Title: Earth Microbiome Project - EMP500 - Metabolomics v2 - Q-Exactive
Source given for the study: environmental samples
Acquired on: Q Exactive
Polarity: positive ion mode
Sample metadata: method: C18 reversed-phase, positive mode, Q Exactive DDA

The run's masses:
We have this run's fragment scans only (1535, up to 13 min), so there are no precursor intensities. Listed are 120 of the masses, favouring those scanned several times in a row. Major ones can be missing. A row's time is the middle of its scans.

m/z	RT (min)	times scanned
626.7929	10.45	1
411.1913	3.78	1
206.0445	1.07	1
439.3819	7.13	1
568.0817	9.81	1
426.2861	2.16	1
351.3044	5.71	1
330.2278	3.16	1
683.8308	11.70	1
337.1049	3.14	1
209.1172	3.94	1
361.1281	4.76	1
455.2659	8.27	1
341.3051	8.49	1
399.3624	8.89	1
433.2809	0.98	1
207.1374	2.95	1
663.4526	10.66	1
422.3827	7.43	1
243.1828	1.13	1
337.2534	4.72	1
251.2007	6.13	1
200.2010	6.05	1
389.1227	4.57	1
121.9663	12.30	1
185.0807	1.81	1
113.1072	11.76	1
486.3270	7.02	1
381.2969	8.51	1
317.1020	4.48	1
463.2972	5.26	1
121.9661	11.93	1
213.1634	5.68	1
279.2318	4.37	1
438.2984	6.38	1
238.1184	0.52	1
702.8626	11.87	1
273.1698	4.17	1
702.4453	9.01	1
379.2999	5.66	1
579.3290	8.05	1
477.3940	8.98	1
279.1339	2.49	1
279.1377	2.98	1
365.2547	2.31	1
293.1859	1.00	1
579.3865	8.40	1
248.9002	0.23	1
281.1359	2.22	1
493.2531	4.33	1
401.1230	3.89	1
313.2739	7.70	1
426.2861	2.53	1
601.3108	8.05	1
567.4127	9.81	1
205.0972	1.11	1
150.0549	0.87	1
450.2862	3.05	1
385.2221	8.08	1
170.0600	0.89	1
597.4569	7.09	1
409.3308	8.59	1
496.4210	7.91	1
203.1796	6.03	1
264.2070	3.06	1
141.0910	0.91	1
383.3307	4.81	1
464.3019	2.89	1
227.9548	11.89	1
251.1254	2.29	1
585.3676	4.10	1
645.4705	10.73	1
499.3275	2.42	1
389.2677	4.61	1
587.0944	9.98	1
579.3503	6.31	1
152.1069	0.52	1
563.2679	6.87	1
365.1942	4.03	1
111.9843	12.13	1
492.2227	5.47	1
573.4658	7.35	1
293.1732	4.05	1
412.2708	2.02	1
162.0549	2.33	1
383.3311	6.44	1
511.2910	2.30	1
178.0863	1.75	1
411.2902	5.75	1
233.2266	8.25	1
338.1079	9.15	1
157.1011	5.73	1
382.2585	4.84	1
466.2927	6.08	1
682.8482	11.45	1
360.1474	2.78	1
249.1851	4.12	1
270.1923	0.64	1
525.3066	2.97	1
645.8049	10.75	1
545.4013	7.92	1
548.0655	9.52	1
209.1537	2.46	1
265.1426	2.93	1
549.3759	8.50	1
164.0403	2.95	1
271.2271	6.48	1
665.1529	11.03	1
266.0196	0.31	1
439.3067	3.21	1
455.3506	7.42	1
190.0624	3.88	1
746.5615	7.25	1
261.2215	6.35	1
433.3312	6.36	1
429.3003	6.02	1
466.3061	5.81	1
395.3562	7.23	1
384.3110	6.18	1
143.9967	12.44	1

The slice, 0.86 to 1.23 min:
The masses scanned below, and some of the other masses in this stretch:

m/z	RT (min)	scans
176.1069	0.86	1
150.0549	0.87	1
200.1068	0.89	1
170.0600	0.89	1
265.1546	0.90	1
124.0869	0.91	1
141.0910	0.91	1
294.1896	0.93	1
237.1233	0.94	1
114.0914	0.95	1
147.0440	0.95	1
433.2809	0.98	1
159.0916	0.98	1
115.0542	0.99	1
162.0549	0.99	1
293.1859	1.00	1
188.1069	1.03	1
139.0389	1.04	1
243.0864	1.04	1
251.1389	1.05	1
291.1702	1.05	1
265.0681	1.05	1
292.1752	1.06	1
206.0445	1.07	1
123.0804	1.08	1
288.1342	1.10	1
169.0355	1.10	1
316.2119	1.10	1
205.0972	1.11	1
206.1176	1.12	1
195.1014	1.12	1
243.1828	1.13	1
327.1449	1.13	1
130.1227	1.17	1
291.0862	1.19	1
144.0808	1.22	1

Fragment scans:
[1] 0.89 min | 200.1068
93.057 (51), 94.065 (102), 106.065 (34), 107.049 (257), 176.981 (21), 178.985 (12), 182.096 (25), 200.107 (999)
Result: Likely formula C13H13NO ([M+H]+, ion C13H14NO+). Estimated probability 0.99.
Fragment ions:
- m/z 93.057 C6H7N+•
- m/z 94.065 C6H8N+
- m/z 106.065 C7H8N+
- m/z 107.049 C7H7O+
- m/z 182.096 C13H12N+
- m/z 200.107 C13H14NO+ (precursor)

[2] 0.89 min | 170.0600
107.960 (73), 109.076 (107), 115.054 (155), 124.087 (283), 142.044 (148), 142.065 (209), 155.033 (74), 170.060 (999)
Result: Ion formula C11H8NO+; adduct and structure open.

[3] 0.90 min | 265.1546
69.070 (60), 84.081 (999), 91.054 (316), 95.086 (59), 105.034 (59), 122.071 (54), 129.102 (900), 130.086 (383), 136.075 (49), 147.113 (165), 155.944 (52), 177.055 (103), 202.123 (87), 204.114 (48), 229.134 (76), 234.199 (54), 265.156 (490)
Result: Likely formula C14H20N2O3 ([M+H]+, ion C14H21N2O3+). Estimated probability 0.97. Likely class: Carboxylic acids and derivatives.
Candidates for C14H20N2O3 [M+H]+, with the chance of each:
- 6-amino-2-[(2-phenylacetyl)amino]hexanoic acid, NCCCCC(NC(=O)Cc1ccccc1)C(=O)O (in silico), p=0.12
- something else, p=0.88
Fragment ions:
- m/z 69.070 C5H9+
- m/z 84.081 C5H10N+
- m/z 91.054 C7H7+
- m/z 95.086 C7H11+
- m/z 105.034 C7H5O+
- m/z 129.102 C6H13N2O+
- m/z 130.086 C6H12NO2+
- m/z 136.075 C8H10NO+
- m/z 147.113 C6H15N2O2+
- m/z 177.055 C10H9O3+
- m/z 202.123 C13H16NO+
- m/z 229.134 C14H17N2O+
- m/z 265.156 C14H21N2O3+ (precursor)

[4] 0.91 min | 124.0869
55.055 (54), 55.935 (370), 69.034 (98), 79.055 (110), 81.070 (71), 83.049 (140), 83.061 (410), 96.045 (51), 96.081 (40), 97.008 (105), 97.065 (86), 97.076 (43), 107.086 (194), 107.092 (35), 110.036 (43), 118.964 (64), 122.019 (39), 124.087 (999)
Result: Ion formula C6H10N3+; adduct and structure open.

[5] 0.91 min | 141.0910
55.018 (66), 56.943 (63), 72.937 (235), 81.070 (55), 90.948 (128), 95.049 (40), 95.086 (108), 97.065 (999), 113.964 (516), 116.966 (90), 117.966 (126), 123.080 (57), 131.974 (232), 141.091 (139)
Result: Ion formula C8H13O2+; adduct and structure open.

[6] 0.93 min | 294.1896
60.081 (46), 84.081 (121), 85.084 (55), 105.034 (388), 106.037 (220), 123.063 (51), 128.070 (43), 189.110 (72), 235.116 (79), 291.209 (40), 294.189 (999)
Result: Ion formula probably C16H25N2O3+. The selected precursor is its M+1 isotope peak. Estimated probability 0.64.

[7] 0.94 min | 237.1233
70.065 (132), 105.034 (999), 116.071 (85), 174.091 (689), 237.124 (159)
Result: Tentatively n5-benzoylornithine, NC(CCCNC(=O)c1ccccc1)C(=O)O (C12H16N2O3, [M+H]+). Estimated probability 0.66. Likely class: Carboxylic acids and derivatives.
Candidates for C12H16N2O3 [M+H]+, with the chance of each:
- n5-benzoylornithine, NC(CCCNC(=O)c1ccccc1)C(=O)O, p=0.66
- 5-amino-2-benzamidopentanoic acid, NCCCC(NC(=O)c1ccccc1)C(=O)O, p=0.07
- something else, p=0.27
Fragment ions:
- m/z 70.065 C4H8N+
- m/z 105.034 C7H5O+
- m/z 116.071 C5H10NO2+
- m/z 174.091 C11H12NO+
- m/z 237.124 C12H17N2O3+ (precursor)

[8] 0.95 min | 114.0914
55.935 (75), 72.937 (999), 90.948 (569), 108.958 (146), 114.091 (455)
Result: Ion formula probably C6H12NO+. Some main peaks are unassigned, so the spectrum may be mixed.

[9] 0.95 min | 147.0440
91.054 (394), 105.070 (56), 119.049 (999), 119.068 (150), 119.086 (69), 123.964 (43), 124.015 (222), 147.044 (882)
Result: Ion formula C9H7O2+; adduct and structure open. Estimated probability 1.00.
Fragment ions:
- m/z 91.054 C7H7+
- m/z 119.049 C8H7O+
- m/z 147.044 C9H7O2+ (precursor)

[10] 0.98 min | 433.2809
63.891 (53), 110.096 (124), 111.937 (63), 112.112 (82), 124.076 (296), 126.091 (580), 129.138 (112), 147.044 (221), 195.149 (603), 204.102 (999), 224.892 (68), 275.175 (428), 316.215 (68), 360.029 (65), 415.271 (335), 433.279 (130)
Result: Ion formula probably C23H37N4O4+. Estimated probability 0.80.
Fragment ions:
- m/z 110.096 C7H12N+
- m/z 112.112 C7H14N+
- m/z 124.076 C7H10NO+
- m/z 126.091 C7H12NO+
- m/z 129.138 C7H17N2+
- m/z 147.044 C9H7O2+
- m/z 195.149 C11H19N2O+
- m/z 204.102 C12H14NO2+
- m/z 275.175 C16H23N2O2+
- m/z 415.271 C23H35N4O3+
- m/z 433.279 C23H37N4O4+ (precursor)

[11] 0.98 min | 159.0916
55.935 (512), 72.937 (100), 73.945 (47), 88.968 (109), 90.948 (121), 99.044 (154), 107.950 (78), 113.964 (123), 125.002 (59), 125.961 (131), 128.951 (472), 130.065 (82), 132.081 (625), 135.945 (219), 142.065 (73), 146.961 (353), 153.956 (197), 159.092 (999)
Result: Likely inorganic or metal-containing ion. Estimated probability 0.80.

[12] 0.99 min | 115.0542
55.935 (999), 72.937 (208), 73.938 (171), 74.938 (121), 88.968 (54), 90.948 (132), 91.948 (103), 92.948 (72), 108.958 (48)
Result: Likely inorganic or metal-containing ion. Estimated probability 0.80.

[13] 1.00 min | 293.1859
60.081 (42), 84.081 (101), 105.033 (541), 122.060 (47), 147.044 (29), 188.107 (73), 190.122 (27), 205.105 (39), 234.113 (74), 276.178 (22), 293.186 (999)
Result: Likely formula C16H25N2O3 ([M]+, ion C16H25N2O3+). Estimated probability 0.85.
Candidates for C16H25N2O3 [M]+, with the chance of each:
- C[N+](C)(C)CCCCC(NC(=O)c1ccccc1)C(=O)O (in silico), p=0.15
- something else, p=0.85
Fragment ions:
- m/z 60.081 C3H10N+
- m/z 84.081 C5H10N+
- m/z 105.033 C7H5O+
- m/z 122.060 C7H8NO+
- m/z 147.044 C9H7O2+
- m/z 188.107 C12H14NO+
- m/z 190.122 C12H16NO+
- m/z 234.113 C13H16NO3+
- m/z 293.186 C16H25N2O3+ (precursor)

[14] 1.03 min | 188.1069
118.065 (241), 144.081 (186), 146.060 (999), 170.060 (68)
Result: Ion formula C12H14NO+; adduct and structure open. Estimated probability 0.99.
Fragment ions:
- m/z 118.065 C8H8N+
- m/z 144.081 C10H10N+
- m/z 146.060 C9H8NO+

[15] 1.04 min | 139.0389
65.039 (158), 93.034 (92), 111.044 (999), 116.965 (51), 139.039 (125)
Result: Tentatively 3,4-Dihydroxybenzaldehyde, O=Cc1ccc(O)c(O)c1 (C7H6O3, [M+H]+). Estimated probability 0.51.
Candidates for C7H6O3 [M+H]+, with the chance of each:
- 3,4-Dihydroxybenzaldehyde, O=Cc1ccc(O)c(O)c1, p=0.51
- 2,3-Dihydroxybenzaldehyde, O=Cc1cccc(O)c1O, p=0.06
- 2,5-Dihydroxybenzaldehyde, O=Cc1cc(O)ccc1O, p=0.04
- something else, p=0.39
Fragment ions:
- m/z 65.039 C5H5+
- m/z 93.034 C6H5O+
- m/z 111.044 C6H7O2+
- m/z 139.039 C7H7O3+ (precursor)

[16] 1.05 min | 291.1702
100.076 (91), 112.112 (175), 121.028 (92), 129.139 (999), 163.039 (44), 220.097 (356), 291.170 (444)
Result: Likely formula C16H22N2O3 ([M+H]+, ion C16H23N2O3+). Estimated probability 0.99.
Fragment ions:
- m/z 100.076 C5H10NO+
- m/z 112.112 C7H14N+
- m/z 121.028 C7H5O2+
- m/z 129.139 C7H17N2+
- m/z 163.039 C9H7O3+
- m/z 220.097 C12H14NO3+
- m/z 291.170 C16H23N2O3+ (precursor)

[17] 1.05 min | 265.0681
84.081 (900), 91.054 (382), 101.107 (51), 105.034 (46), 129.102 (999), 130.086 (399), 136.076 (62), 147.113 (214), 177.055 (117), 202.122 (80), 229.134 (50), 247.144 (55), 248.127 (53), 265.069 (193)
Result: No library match. Candidate ion formulas, none certain: C9H17N2O3S2+ 0.32. Fragments with one fitting formula: 130.086 C6H12NO2+, 129.102 C6H13N2O+, 101.107 C5H13N2+, 91.054 C7H7+, 84.081 C5H10N+. Often a marker: 91.054 (benzyl or tropylium), 84.081 (lysine or pipecolate immonium); isomers are possible.

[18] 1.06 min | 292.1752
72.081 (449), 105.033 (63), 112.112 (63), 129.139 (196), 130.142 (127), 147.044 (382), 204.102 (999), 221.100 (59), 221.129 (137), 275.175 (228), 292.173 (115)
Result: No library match. No formula scored well. Fragments with one fitting formula: 129.139 C7H17N2+, 112.112 C7H14N+, 72.081 C4H10N+.

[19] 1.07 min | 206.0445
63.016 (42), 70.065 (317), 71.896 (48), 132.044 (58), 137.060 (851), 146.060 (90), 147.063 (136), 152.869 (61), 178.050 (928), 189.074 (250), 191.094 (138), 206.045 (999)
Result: Likely formula C10H7NO4 ([M+H]+, ion C10H8NO4+).

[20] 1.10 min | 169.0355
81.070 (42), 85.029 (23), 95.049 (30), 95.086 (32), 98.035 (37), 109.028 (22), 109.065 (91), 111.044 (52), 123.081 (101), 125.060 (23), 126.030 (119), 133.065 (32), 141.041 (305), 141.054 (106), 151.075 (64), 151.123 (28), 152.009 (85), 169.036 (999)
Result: Tentatively Uric acid, O=c1[nH]c(=O)c2[nH]c(O)nc2[nH]1 (C5H4N4O3, [M+H]+). Estimated probability 0.59. Likely class: Imidazopyrimidines.
Candidates for C5H4N4O3 [M+H]+, with the chance of each:
- Uric acid, O=c1[nH]c(=O)c2[nH]c(O)nc2[nH]1, p=0.59
- 2,4-dihydro-1H-pyrazolo[4,3-d]pyrimidine-3,5,7-trione, O=c1[nH]c(=O)c2[nH][nH]c(=O)c2[nH]1, p=0.16
- 5-amino-3,6-dihydro-[1,3]oxazolo[4,5-d]pyrimidine-2,7-dione, Nc1nc2[nH]c(=O)oc2c(=O)[nH]1, p=0.06
- something else, p=0.19
Fragment ions:
- m/z 98.035 C3H4N3O+
- m/z 126.030 C4H4N3O2+
- m/z 141.041 C4H5N4O2+
- m/z 169.036 C5H5N4O3+ (precursor)

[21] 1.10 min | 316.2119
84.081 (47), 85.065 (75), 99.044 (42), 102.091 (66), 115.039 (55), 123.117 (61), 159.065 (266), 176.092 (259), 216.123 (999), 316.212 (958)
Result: Tentatively COC(=O)CCC(=O)OCCN1C(C)(C)CC(O)CC1(C)C (C16H29NO5, [M+H]+). Estimated probability 0.66.
Candidates for C16H29NO5 [M+H]+, with the chance of each:
- COC(=O)CCC(=O)OCCN1C(C)(C)CC(O)CC1(C)C, p=0.66
- C=C(CC(=O)OC)OOCCN1C(C)(C)CC(O)CC1(C)C, p=0.06
- COC(=O)CCC(=O)OCCN1C(C)(C)CCC(O)C1(C)C, p=0.03
- something else, p=0.25
Fragment ions:
- m/z 84.081 C5H10N+
- m/z 85.065 C5H9O+
- m/z 99.044 C5H7O2+
- m/z 102.091 C5H12NO+
- m/z 115.039 C5H7O3+
- m/z 123.117 C9H15+
- m/z 159.065 C7H11O4+
- m/z 176.092 C7H14NO4+
- m/z 216.123 C10H18NO4+
- m/z 316.212 C16H30NO5+ (precursor)

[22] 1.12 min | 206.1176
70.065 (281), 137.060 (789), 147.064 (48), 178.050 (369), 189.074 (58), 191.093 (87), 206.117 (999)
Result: Ion formula C12H16NO2+; adduct and structure open. This scan alone may not settle the call. Estimated probability 0.98.
Fragment ions:
- m/z 70.065 C4H8N+
- m/z 137.060 C8H9O2+
- m/z 191.093 C11H13NO2+•
- m/z 206.117 C12H16NO2+ (precursor)

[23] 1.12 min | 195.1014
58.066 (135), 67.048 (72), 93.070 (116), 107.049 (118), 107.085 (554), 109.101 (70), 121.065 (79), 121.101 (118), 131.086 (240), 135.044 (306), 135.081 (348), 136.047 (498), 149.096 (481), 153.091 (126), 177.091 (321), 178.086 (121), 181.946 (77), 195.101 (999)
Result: Likely formula C11H14O3 ([M+H]+, ion C11H15O3+). Estimated probability 0.88.
Candidates for C11H14O3 [M+H]+, with the chance of each:
- Galiellalactone, CC1C=C2C(=O)OC3CCC(C1)C23O, p=0.19
- Dehydrololiolide, (R)-, CC1(C)CC(=O)CC2(C)OC(=O)C=C12, p=0.06
- 4a,5-dimethyl-4,5,6,7-tetrahydroisochromene-1,3-dione, CC1CCC=C2C(=O)OC(=O)CC21C, p=0.04
- 8-methyl-2-oxatricyclo[6.3.0.01,5]undecane-3,9-dione, CC12CCC3CC(=O)OC31CCC2=O, p=0.03
- something else, p=0.68
Fragment ions:
- m/z 93.070 C7H9+
- m/z 107.049 C7H7O+
- m/z 107.085 C8H11+
- m/z 109.101 C8H13+
- m/z 121.065 C8H9O+
- m/z 121.101 C9H13+
- m/z 131.086 C10H11+
- m/z 135.044 C8H7O2+
- m/z 135.081 C9H11O+
- m/z 149.096 C10H13O+
- m/z 153.091 C9H13O2+
- m/z 177.091 C11H13O2+
- m/z 195.101 C11H15O3+ (precursor)

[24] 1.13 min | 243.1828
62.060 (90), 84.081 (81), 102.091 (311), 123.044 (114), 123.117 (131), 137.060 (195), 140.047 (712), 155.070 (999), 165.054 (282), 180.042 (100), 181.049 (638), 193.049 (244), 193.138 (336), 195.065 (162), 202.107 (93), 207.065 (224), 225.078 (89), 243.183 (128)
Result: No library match. No formula scored well. Fragments with one fitting formula: 123.117 C9H15+, 102.091 C5H12NO+, 84.081 C5H10N+, 62.060 C2H8NO+.

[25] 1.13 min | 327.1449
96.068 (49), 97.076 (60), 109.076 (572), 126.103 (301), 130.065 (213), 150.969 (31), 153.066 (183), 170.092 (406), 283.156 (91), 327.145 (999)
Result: Likely formula C17H18N4O3 ([M+H]+, ion C17H19N4O3+). Estimated probability 0.97. Likely class: Carboxylic acids and derivatives.
Candidates for C17H18N4O3 [M+H]+, with the chance of each:
- Cn1cncc1CC(NC(=O)Cc1c[nH]c2ccccc12)C(=O)O (in silico), p=0.21
- something else, p=0.79
Fragment ions:
- m/z 97.076 C5H9N2+
- m/z 109.076 C6H9N2+
- m/z 126.103 C6H12N3+
- m/z 130.065 C9H8N+
- m/z 153.066 C7H9N2O2+
- m/z 170.092 C7H12N3O2+
- m/z 283.156 C16H19N4O+
- m/z 327.145 C17H19N4O3+ (precursor)

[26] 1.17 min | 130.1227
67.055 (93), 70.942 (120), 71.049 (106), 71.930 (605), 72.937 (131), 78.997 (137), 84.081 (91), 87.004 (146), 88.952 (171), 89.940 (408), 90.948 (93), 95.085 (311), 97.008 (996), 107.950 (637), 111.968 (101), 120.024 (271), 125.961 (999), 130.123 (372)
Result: Ion formula probably C7H16NO+. Some main peaks are unassigned, so the spectrum may be mixed.

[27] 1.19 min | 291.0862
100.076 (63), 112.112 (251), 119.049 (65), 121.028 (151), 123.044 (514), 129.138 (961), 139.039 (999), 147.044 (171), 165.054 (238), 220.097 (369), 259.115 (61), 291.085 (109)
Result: Likely formula C15H14O6 ([M+H]+, ion C15H15O6+). Estimated probability 0.95. Likely class: Flavonoids.
Candidates for C15H14O6 [M+H]+, with the chance of each:
- epicatechin, Oc1cc(O)c2c(c1)OC(c1ccc(O)c(O)c1)C(O)C2, p=0.49
- 2-(2,3-dihydroxyphenyl)-3,4-dihydro-2H-chromene-3,5,7-triol, Oc1cc(O)c2c(c1)OC(c1cccc(O)c1O)C(O)C2, p=0.09
- 3`,4,4`,5,7-Pentahydroxyflavan, Oc1cc(O)c2c(c1)OC(c1ccc(O)c(O)c1)CC2O, p=0.04
- something else, p=0.38
Fragment ions:
- m/z 119.049 C8H7O+
- m/z 121.028 C7H5O2+
- m/z 123.044 C7H7O2+
- m/z 139.039 C7H7O3+
- m/z 147.044 C9H7O2+
- m/z 165.054 C9H9O3+
- m/z 291.085 C15H15O6+ (precursor)

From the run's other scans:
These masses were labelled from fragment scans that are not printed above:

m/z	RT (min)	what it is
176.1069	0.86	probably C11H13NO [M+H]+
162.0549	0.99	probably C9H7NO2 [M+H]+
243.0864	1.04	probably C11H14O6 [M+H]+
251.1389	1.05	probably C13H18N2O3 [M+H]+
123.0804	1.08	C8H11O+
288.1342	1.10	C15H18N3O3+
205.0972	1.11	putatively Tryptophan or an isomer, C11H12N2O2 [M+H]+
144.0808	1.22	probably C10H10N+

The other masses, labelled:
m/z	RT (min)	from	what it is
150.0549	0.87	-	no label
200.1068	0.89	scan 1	probably C13H13NO [M+H]+
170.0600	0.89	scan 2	probably C11H8NO+
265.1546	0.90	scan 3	probably C14H20N2O3 [M+H]+
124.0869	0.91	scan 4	probably C6H10N3+
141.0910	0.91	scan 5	probably C8H13O2+
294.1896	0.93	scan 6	perhaps an isotope peak of C16H25N2O3+
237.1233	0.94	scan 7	tentatively n5-benzoylornithine, C12H16N2O3 [M+H]+
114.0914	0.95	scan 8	tentatively C6H12NO+ (the spectrum may be mixed)
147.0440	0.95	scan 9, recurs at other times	C9H7O2+ (perhaps background, or a peak's tail)
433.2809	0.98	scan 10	tentatively C23H37N4O4+
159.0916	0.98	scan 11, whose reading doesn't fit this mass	no label
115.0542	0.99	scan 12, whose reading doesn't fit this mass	no label
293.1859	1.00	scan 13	probably C16H25N2O3 [M]+
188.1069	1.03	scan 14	C12H14NO+
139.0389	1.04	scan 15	tentatively 3,4-Dihydroxybenzaldehyde, C7H6O3 [M+H]+
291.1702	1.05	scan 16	probably C16H22N2O3 [M+H]+
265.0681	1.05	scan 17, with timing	probably [M+Na]+ of the molecule that gives 243.0864 (C11H14O6)
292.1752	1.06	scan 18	no label
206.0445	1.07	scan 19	probably C10H7NO4 [M+H]+
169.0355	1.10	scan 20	tentatively Uric acid, C5H4N4O3 [M+H]+
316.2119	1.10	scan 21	tentatively COC(=O)CCC(=O)OCCN1C(C)(C)CC(O)CC1(C)C, C16H29NO5 [M+H]+, usually a lab contaminant
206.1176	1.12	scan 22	probably C12H16NO2+
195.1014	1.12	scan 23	probably C11H14O3 [M+H]+
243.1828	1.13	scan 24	no label
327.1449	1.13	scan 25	probably C17H18N4O3 [M+H]+
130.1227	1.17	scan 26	tentatively C7H16NO+ (the spectrum may be mixed)
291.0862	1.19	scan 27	probably C15H14O6 [M+H]+

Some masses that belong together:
- At 1.04 min, 2 masses probably come from one molecule, C11H14O6: 243.0864 [M+H]+ and 265.0681 [M+Na]+.